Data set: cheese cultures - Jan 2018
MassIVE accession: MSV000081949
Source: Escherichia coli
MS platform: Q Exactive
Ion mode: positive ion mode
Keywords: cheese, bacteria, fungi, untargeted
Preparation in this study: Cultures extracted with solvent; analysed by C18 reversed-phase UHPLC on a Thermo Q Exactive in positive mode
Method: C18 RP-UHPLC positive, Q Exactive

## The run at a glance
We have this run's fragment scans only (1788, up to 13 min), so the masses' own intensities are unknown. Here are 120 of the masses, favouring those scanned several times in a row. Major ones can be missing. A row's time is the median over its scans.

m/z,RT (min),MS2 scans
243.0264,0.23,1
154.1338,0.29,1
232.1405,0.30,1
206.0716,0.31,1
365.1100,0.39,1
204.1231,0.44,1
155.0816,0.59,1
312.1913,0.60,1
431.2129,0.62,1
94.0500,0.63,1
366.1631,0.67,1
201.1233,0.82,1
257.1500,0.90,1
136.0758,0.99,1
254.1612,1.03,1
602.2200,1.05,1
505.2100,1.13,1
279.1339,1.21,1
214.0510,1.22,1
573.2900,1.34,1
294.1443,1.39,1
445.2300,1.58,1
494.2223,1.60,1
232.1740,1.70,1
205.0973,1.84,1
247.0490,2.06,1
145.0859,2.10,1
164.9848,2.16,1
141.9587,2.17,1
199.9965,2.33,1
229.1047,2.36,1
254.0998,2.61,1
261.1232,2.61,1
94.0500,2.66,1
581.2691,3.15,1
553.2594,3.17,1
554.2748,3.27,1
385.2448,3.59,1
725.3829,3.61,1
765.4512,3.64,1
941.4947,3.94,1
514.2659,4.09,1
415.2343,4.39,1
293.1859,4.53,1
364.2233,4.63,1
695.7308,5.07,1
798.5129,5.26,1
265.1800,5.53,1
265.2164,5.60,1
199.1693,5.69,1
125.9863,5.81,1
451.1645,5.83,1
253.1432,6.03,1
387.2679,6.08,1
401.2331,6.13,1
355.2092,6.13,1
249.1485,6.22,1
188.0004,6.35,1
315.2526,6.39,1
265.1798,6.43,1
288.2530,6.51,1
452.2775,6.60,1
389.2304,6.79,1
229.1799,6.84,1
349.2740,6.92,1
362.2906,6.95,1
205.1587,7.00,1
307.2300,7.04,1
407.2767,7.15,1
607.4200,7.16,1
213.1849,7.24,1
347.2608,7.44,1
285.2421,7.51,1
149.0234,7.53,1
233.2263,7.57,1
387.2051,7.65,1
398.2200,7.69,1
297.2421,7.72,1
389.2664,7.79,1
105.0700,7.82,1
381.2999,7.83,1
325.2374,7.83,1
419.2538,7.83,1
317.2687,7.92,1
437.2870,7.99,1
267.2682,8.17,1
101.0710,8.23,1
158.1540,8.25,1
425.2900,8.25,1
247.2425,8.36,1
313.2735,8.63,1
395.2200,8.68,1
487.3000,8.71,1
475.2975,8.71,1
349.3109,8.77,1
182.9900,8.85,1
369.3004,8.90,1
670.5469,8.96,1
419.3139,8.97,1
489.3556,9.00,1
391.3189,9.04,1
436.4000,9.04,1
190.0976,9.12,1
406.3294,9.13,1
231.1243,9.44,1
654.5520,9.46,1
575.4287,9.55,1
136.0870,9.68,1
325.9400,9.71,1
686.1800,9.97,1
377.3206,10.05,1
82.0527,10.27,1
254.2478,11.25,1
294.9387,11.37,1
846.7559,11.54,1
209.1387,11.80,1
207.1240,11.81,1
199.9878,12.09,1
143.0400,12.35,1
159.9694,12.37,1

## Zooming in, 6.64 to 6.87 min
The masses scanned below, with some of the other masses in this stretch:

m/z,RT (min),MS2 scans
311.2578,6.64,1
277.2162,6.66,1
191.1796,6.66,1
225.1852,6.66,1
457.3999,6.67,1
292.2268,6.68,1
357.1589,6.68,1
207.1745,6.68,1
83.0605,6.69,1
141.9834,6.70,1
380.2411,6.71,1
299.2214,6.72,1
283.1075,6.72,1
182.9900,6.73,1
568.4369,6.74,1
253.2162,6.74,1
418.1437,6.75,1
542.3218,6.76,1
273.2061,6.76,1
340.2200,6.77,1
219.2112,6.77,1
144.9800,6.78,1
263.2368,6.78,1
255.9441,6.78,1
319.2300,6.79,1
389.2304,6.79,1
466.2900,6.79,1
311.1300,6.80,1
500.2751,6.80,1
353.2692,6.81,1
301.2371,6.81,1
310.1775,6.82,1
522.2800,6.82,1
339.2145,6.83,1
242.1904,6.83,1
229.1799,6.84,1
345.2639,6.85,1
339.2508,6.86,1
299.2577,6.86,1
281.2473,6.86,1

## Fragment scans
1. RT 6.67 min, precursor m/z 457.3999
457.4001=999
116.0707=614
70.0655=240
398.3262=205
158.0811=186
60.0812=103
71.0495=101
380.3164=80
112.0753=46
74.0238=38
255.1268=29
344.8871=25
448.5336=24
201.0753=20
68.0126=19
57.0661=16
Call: Candidate ion formulas, none certain: C26H53N2O4+, score 0.77. Top candidate: [M+H]+ of C26H52N2O4. Under C26H53N2O4+: assigned ions: 398.3262 C23H44NO4+, 380.3164 C23H42NO3+, 158.0811 C7H12NO3+, 116.0707 C5H10NO2+, 112.0753 C6H10NO+, 74.0238 C2H4NO2+, 71.0495 C4H7O+, 70.0655 C4H8N+, 60.0812 C3H10N+. Mass differences fit C3H9N to 398.3262.

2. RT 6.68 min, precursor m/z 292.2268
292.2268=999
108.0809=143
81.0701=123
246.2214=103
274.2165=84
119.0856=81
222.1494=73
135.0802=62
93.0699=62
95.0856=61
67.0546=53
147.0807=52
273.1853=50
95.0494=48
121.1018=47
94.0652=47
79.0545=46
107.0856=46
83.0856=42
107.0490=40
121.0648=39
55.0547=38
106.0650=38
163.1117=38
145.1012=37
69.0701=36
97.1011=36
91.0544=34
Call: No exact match. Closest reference: FA 18:3;O2 ([M+H-H2O]+ 293.2111), shifted by -0.9840 (+HN -O). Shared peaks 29, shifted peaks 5. Ion formula C18H30NO2+. The formula is firmer than the structure.
Assigned peaks: m/z 55.0547 C4H7+ | m/z 67.0546 C5H7+ | m/z 69.0701 C5H9+ | m/z 79.0545 C6H7+ | m/z 81.0701 C6H9+ | m/z 83.0856 C6H11+ | m/z 91.0544 C7H7+ | m/z 93.0699 C7H9+ | m/z 94.0652 C6H8N+ | m/z 95.0494 C6H7O+ | m/z 95.0856 C7H11+ | m/z 97.1011 C7H13+ | m/z 106.0650 C7H8N+ | m/z 107.0490 C7H7O+ | m/z 107.0856 C8H11+ | m/z 108.0809 C7H10N+ | m/z 119.0856 C9H11+ | m/z 121.0648 C8H9O+ | m/z 121.1018 C9H13+ | m/z 135.0802 C9H11O+ | m/z 145.1012 C11H13+ | m/z 147.0807 C10H11O+ | m/z 163.1117 C11H15O+ | m/z 222.1494 C13H20NO2+ loss of C5H10 | m/z 274.2165 C18H28NO+ loss of H2O | m/z 292.2268 C18H30NO2+ (precursor)

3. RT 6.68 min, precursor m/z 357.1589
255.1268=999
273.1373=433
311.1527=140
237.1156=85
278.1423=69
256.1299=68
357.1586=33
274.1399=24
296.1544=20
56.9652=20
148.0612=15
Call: Candidate ion formulas, none certain: C15H25N4O4S+, score 0.43. Mass differences fit CH2O2 to 311.1527.

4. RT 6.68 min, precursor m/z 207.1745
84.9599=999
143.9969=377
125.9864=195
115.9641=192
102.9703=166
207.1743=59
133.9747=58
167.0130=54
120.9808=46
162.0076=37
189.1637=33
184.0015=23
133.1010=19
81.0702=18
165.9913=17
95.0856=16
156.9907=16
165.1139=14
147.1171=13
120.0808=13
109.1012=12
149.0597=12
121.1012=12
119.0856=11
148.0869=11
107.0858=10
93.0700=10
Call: Best ion formula, uncertain: C14H23O+. This scan alone may not settle the call. Some main peaks are unassigned, so the spectrum may be mixed.

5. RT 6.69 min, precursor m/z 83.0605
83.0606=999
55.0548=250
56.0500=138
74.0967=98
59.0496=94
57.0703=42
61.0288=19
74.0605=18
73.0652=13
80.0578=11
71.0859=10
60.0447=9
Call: Likely formula C4H6N2 ([M+H]+, ion C4H7N2+).

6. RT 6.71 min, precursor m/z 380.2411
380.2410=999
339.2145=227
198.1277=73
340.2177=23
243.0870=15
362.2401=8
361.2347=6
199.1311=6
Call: Candidate ion formulas, none certain: C25H34NS+, score 0.11.

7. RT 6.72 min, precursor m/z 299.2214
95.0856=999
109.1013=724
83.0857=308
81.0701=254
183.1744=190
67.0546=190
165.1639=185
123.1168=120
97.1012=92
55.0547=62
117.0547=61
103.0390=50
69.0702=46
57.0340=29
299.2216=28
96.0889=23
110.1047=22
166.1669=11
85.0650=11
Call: Ion formula C17H31O4+; adduct and structure open.
Assigned peaks: m/z 55.0547 C4H7+ | m/z 67.0546 C5H7+ | m/z 69.0702 C5H9+ | m/z 81.0701 C6H9+ | m/z 83.0857 C6H11+ | m/z 95.0856 C7H11+ | m/z 97.1012 C7H13+ | m/z 103.0390 C4H7O3+ | m/z 109.1013 C8H13+ | m/z 117.0547 C5H9O3+ | m/z 123.1168 C9H15+ | m/z 165.1639 C12H21+ | m/z 183.1744 C12H23O+ | m/z 299.2216 C17H31O4+ (precursor)

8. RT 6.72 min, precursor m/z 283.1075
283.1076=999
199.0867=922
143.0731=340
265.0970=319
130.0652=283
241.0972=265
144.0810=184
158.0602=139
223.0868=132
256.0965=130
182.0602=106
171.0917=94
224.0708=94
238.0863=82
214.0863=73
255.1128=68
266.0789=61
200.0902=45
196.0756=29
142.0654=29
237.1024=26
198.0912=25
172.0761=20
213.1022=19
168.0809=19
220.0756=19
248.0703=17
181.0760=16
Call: Likely formula C16H14N2O3 ([M+H]+, ion C16H15N2O3+).
Assigned peaks: m/z 130.0652 C9H8N+ | m/z 143.0731 C10H9N+• | m/z 144.0810 C10H10N+ | m/z 158.0602 C10H8NO+ | m/z 171.0917 C11H11N2+ | m/z 182.0602 C12H8NO+ | m/z 199.0867 C12H11N2O+ loss of C4H4O2 | m/z 214.0863 C13H12NO2+ loss of C3H3NO | m/z 223.0868 C14H11N2O+ loss of C2H4O2 | m/z 224.0708 C14H10NO2+ loss of C2H5NO | m/z 238.0863 C15H12NO2+ loss of CH3NO | m/z 241.0972 C14H13N2O2+ loss of C2H2O | m/z 255.1128 C15H15N2O2+ loss of CO | m/z 256.0965 C15H14NO3+ loss of HCN | m/z 265.0970 C16H13N2O2+ loss of H2O | m/z 283.1076 C16H15N2O3+ (precursor)
Candidates for C16H14N2O3 [M+H]+, with the chance of each: CC(O)=C1C(=O)C2Cc3c([nH]c4ccccc34)CN2C1=O: 0.16 | not listed: 0.84

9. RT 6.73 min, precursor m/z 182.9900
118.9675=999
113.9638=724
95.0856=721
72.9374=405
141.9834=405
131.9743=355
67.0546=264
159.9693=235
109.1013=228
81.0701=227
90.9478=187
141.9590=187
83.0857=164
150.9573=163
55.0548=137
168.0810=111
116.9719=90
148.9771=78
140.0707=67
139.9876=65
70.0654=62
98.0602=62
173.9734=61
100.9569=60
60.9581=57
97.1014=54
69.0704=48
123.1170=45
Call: Likely inorganic or metal-containing ion.

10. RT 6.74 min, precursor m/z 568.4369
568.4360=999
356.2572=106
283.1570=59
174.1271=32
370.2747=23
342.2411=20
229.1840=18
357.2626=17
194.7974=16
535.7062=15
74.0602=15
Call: Small ions: 174.1271 C12H16N+, 74.0602 C3H8NO+.

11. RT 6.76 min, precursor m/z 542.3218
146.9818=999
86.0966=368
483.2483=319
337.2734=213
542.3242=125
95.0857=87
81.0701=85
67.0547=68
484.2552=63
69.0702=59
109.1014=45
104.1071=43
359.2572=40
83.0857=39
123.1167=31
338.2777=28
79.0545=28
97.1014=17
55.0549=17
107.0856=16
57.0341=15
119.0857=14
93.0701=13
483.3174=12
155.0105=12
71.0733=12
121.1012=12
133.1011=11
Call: Likely formula C26H50NO7P ([M+Na]+, ion C26H50NNaO7P+). Class: Glycerophospholipids.
Assigned peaks: m/z 67.0547 C5H7+ | m/z 69.0702 C5H9+ | m/z 81.0701 C6H9+ | m/z 86.0966 C5H12N+ | m/z 95.0857 C7H11+ | m/z 104.1071 C5H14NO+ | m/z 109.1014 C8H13+ | m/z 146.9818 C2H5NaO4P+ | m/z 337.2734 C21H37O3+ | m/z 483.2483 C23H41NaO7P+ loss of C3H9N | m/z 542.3242 C26H50NNaO7P+ (precursor)

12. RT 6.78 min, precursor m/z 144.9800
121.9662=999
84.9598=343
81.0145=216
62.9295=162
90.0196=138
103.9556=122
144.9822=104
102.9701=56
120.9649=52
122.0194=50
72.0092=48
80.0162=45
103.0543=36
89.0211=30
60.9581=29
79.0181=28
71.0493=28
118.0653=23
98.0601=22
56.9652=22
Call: Likely inorganic or metal-containing ion. This scan alone may not settle the call.

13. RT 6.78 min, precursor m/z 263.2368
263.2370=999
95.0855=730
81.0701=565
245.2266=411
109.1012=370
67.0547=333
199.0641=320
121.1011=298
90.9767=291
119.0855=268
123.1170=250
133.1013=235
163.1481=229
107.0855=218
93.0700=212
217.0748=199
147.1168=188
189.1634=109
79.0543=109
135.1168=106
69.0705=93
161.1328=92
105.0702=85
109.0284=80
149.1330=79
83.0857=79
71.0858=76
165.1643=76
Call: Ion formula C18H31O+; adduct and structure open. Class: Fatty Acyls.
Assigned peaks: m/z 67.0547 C5H7+ | m/z 69.0705 C5H9+ | m/z 71.0858 C5H11+ | m/z 79.0543 C6H7+ | m/z 81.0701 C6H9+ | m/z 83.0857 C6H11+ | m/z 93.0700 C7H9+ | m/z 95.0855 C7H11+ | m/z 105.0702 C8H9+ | m/z 107.0855 C8H11+ | m/z 109.1012 C8H13+ | m/z 119.0855 C9H11+ | m/z 121.1011 C9H13+ | m/z 123.1170 C9H15+ | m/z 133.1013 C10H13+ | m/z 135.1168 C10H15+ | m/z 147.1168 C11H15+ | m/z 149.1330 C11H17+ | m/z 161.1328 C12H17+ | m/z 163.1481 C12H19+ | m/z 165.1643 C12H21+ loss of C6H10O | m/z 189.1634 C14H21+ loss of C4H10O | m/z 245.2266 C18H29+ loss of H2O | m/z 263.2370 C18H31O+ (precursor)

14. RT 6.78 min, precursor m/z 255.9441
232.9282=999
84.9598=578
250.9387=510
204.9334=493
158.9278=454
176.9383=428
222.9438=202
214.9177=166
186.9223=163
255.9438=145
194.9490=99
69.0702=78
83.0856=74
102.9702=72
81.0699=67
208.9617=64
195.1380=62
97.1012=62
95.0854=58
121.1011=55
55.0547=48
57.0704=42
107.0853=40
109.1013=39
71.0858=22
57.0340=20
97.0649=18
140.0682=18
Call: Likely inorganic or metal-containing ion.

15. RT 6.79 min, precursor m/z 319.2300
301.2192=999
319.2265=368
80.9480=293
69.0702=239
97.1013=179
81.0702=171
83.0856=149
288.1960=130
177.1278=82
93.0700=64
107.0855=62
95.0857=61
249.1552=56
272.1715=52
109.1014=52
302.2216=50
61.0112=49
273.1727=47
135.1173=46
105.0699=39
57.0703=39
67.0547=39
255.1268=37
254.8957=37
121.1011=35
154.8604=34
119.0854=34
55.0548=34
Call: Candidate ion formulas, none certain: C17H35O3S+, score 0.87. Top candidate: [M+H]+ of C17H34O3S. Under C17H35O3S+: fragments: 301.2192 C17H33O2S+, 135.1173 C10H15+, 109.1014 C8H13+, 107.0855 C8H11+, 97.1013 C7H13+, 95.0857 C7H11+, 93.0700 C7H9+, 83.0856 C6H11+, 81.0702 C6H9+, 69.0702 C5H9+, 61.0112 C2H5S+. Mass differences fit H2O to 301.2192.

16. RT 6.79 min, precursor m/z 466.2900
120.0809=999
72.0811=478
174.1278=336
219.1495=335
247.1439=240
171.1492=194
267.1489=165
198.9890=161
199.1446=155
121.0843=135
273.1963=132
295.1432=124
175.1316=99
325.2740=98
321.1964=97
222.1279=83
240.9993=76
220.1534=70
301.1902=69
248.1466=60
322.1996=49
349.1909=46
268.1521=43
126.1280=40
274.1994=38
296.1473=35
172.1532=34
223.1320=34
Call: Small ions: 174.1278 C12H16N+, 171.1492 C9H19N2O+, 120.0809 C8H10N+, 72.0811 C4H10N+. Commonly read as 120.0809 (phenylalanine immonium), though other structures fit.

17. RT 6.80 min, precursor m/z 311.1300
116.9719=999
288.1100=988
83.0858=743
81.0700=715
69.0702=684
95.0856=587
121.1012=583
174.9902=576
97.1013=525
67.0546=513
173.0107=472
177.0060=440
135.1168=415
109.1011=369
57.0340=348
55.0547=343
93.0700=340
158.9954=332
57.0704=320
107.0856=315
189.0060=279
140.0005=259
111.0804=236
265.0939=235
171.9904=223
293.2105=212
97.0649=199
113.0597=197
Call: Small ions: 135.1168 C10H15+, 121.1012 C9H13+, 113.0597 C6H9O2+, 111.0804 C7H11O+, 109.1011 C8H13+, 107.0856 C8H11+, 97.1013 C7H13+, 97.0649 C6H9O+, 95.0856 C7H11+, 93.0700 C7H9+, 83.0858 C6H11+, 81.0700 C6H9+, 69.0702 C5H9+, 67.0546 C5H7+, 57.0704 C4H9+, 57.0340 C3H5O+, 55.0547 C4H7+.

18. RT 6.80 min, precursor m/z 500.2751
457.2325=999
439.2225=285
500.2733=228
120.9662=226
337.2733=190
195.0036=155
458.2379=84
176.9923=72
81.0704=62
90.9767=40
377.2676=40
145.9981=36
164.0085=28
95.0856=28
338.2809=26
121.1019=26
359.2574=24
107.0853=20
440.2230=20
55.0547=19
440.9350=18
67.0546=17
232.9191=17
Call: A weak lead: LPE 18:2, C23H44NO7P, [M+Na]+.
Assigned peaks: m/z 81.0704 C6H9+ | m/z 176.9923 C3H7NaO5P+ | m/z 195.0036 C3H9NaO6P+ | m/z 337.2733 C21H37O3+ | m/z 439.2225 C21H37NaO6P+ loss of C2H7NO | m/z 457.2325 C21H39NaO7P+ loss of C2H5N | m/z 500.2733 C23H44NNaO7P+ (precursor)

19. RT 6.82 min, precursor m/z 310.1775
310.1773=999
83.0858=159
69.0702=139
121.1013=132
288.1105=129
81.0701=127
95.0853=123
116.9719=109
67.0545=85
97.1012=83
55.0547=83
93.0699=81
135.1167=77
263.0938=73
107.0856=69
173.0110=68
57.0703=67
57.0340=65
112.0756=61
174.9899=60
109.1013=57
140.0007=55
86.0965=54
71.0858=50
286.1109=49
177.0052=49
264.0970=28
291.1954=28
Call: Best ion formula, uncertain: C18H25NNaO2+. This ion alone may not settle the call.
Assigned peaks: m/z 55.0547 C4H7+ | m/z 57.0340 C3H5O+ | m/z 57.0703 C4H9+ | m/z 67.0545 C5H7+ | m/z 69.0702 C5H9+ | m/z 71.0858 C5H11+ | m/z 81.0701 C6H9+ | m/z 83.0858 C6H11+ | m/z 86.0965 C5H12N+ | m/z 93.0699 C7H9+ | m/z 95.0853 C7H11+ | m/z 97.1012 C7H13+ | m/z 107.0856 C8H11+ | m/z 109.1013 C8H13+ | m/z 112.0756 C6H10NO+ | m/z 121.1013 C9H13+ | m/z 135.1167 C10H15+ | m/z 310.1773 C18H25NNaO2+ (precursor)

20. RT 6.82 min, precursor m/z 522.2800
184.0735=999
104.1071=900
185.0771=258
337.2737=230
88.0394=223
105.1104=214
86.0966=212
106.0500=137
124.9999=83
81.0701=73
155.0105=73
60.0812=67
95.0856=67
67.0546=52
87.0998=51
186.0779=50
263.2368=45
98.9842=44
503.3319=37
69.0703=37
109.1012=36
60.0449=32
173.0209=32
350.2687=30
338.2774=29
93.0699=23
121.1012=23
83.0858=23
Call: A weak lead: LPS 18:2, C24H44NO9P, [M+H]+.
Assigned peaks: m/z 60.0812 C3H10N+ | m/z 67.0546 C5H7+ | m/z 81.0701 C6H9+ | m/z 86.0966 C5H12N+ | m/z 88.0394 C3H6NO2+ | m/z 95.0856 C7H11+ | m/z 98.9842 H4O4P+ | m/z 104.1071 C5H14NO+ | m/z 106.0500 C3H8NO3+ | m/z 124.9999 C2H6O4P+ | m/z 155.0105 C3H8O5P+ | m/z 184.0735 C5H15NO4P+ | m/z 263.2368 C18H31O+ | m/z 337.2737 C21H37O3+

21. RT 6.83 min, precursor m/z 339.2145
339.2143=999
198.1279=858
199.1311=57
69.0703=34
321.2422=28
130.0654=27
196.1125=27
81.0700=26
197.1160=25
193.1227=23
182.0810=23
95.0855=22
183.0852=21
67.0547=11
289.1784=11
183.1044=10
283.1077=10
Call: Unknown.

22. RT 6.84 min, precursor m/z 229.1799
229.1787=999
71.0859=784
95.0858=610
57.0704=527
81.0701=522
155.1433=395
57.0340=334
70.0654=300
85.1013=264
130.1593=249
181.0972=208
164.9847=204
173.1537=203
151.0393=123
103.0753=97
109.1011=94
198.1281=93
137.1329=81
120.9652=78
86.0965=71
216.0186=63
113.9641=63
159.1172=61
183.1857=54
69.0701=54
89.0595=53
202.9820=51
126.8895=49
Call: Small ions: 173.1537 C10H21O2+, 155.1433 C10H19O+, 137.1329 C10H17+, 109.1011 C8H13+, 103.0753 C5H11O2+, 95.0858 C7H11+, 89.0595 C4H9O2+, 85.1013 C6H13+, 81.0701 C6H9+, 71.0859 C5H11+, 69.0701 C5H9+, 57.0704 C4H9+, 57.0340 C3H5O+.

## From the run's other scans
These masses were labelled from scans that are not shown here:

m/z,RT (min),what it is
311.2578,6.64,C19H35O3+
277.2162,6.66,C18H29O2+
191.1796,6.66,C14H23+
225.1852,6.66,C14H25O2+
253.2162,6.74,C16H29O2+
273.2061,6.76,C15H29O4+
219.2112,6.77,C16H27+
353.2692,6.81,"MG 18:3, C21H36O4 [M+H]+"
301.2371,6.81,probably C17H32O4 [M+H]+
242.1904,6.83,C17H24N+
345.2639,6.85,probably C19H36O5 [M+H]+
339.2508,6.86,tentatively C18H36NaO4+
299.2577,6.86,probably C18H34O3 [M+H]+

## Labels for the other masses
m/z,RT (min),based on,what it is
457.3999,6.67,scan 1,unknown
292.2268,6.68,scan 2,C18H30NO2+
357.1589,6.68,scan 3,unknown
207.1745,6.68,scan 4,tentatively C14H23O+ (the spectrum may be mixed)
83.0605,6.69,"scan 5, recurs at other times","probably C4H6N2 [M+H]+ (perhaps background, or a peak's tail)"
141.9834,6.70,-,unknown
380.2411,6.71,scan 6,unknown
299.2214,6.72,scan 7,C17H31O4+
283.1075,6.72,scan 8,probably C16H14N2O3 [M+H]+
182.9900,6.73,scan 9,probably an inorganic or metal-containing ion
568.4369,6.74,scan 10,unknown
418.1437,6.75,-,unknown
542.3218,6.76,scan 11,probably C26H50NO7P [M+Na]+
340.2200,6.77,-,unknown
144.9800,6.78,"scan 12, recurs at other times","probably an inorganic or metal-containing ion (perhaps background, or a peak's tail)"
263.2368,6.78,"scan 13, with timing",probably [M+H-2H2O]+ of the molecule that gives 299.2577 (C18H34O3)
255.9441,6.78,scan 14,probably an inorganic or metal-containing ion
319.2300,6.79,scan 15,unknown
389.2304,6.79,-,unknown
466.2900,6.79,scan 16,unknown
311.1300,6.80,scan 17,unknown
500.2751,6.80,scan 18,"tentatively LPE 18:2, C23H44NO7P [M+Na]+"
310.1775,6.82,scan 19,tentatively C18H25NNaO2+
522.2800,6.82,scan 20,"tentatively LPS 18:2, C24H44NO9P [M+H]+"
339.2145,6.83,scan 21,unknown
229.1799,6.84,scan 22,unknown
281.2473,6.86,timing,probably [M+H-H2O]+ of the molecule that gives 299.2577 (C18H34O3)

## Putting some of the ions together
- At 6.86 min, 3 masses probably come from one molecule, C18H34O3: 299.2577 [M+H]+, 281.2473 [M+H-H2O]+ and 263.2368 [M+H-2H2O]+.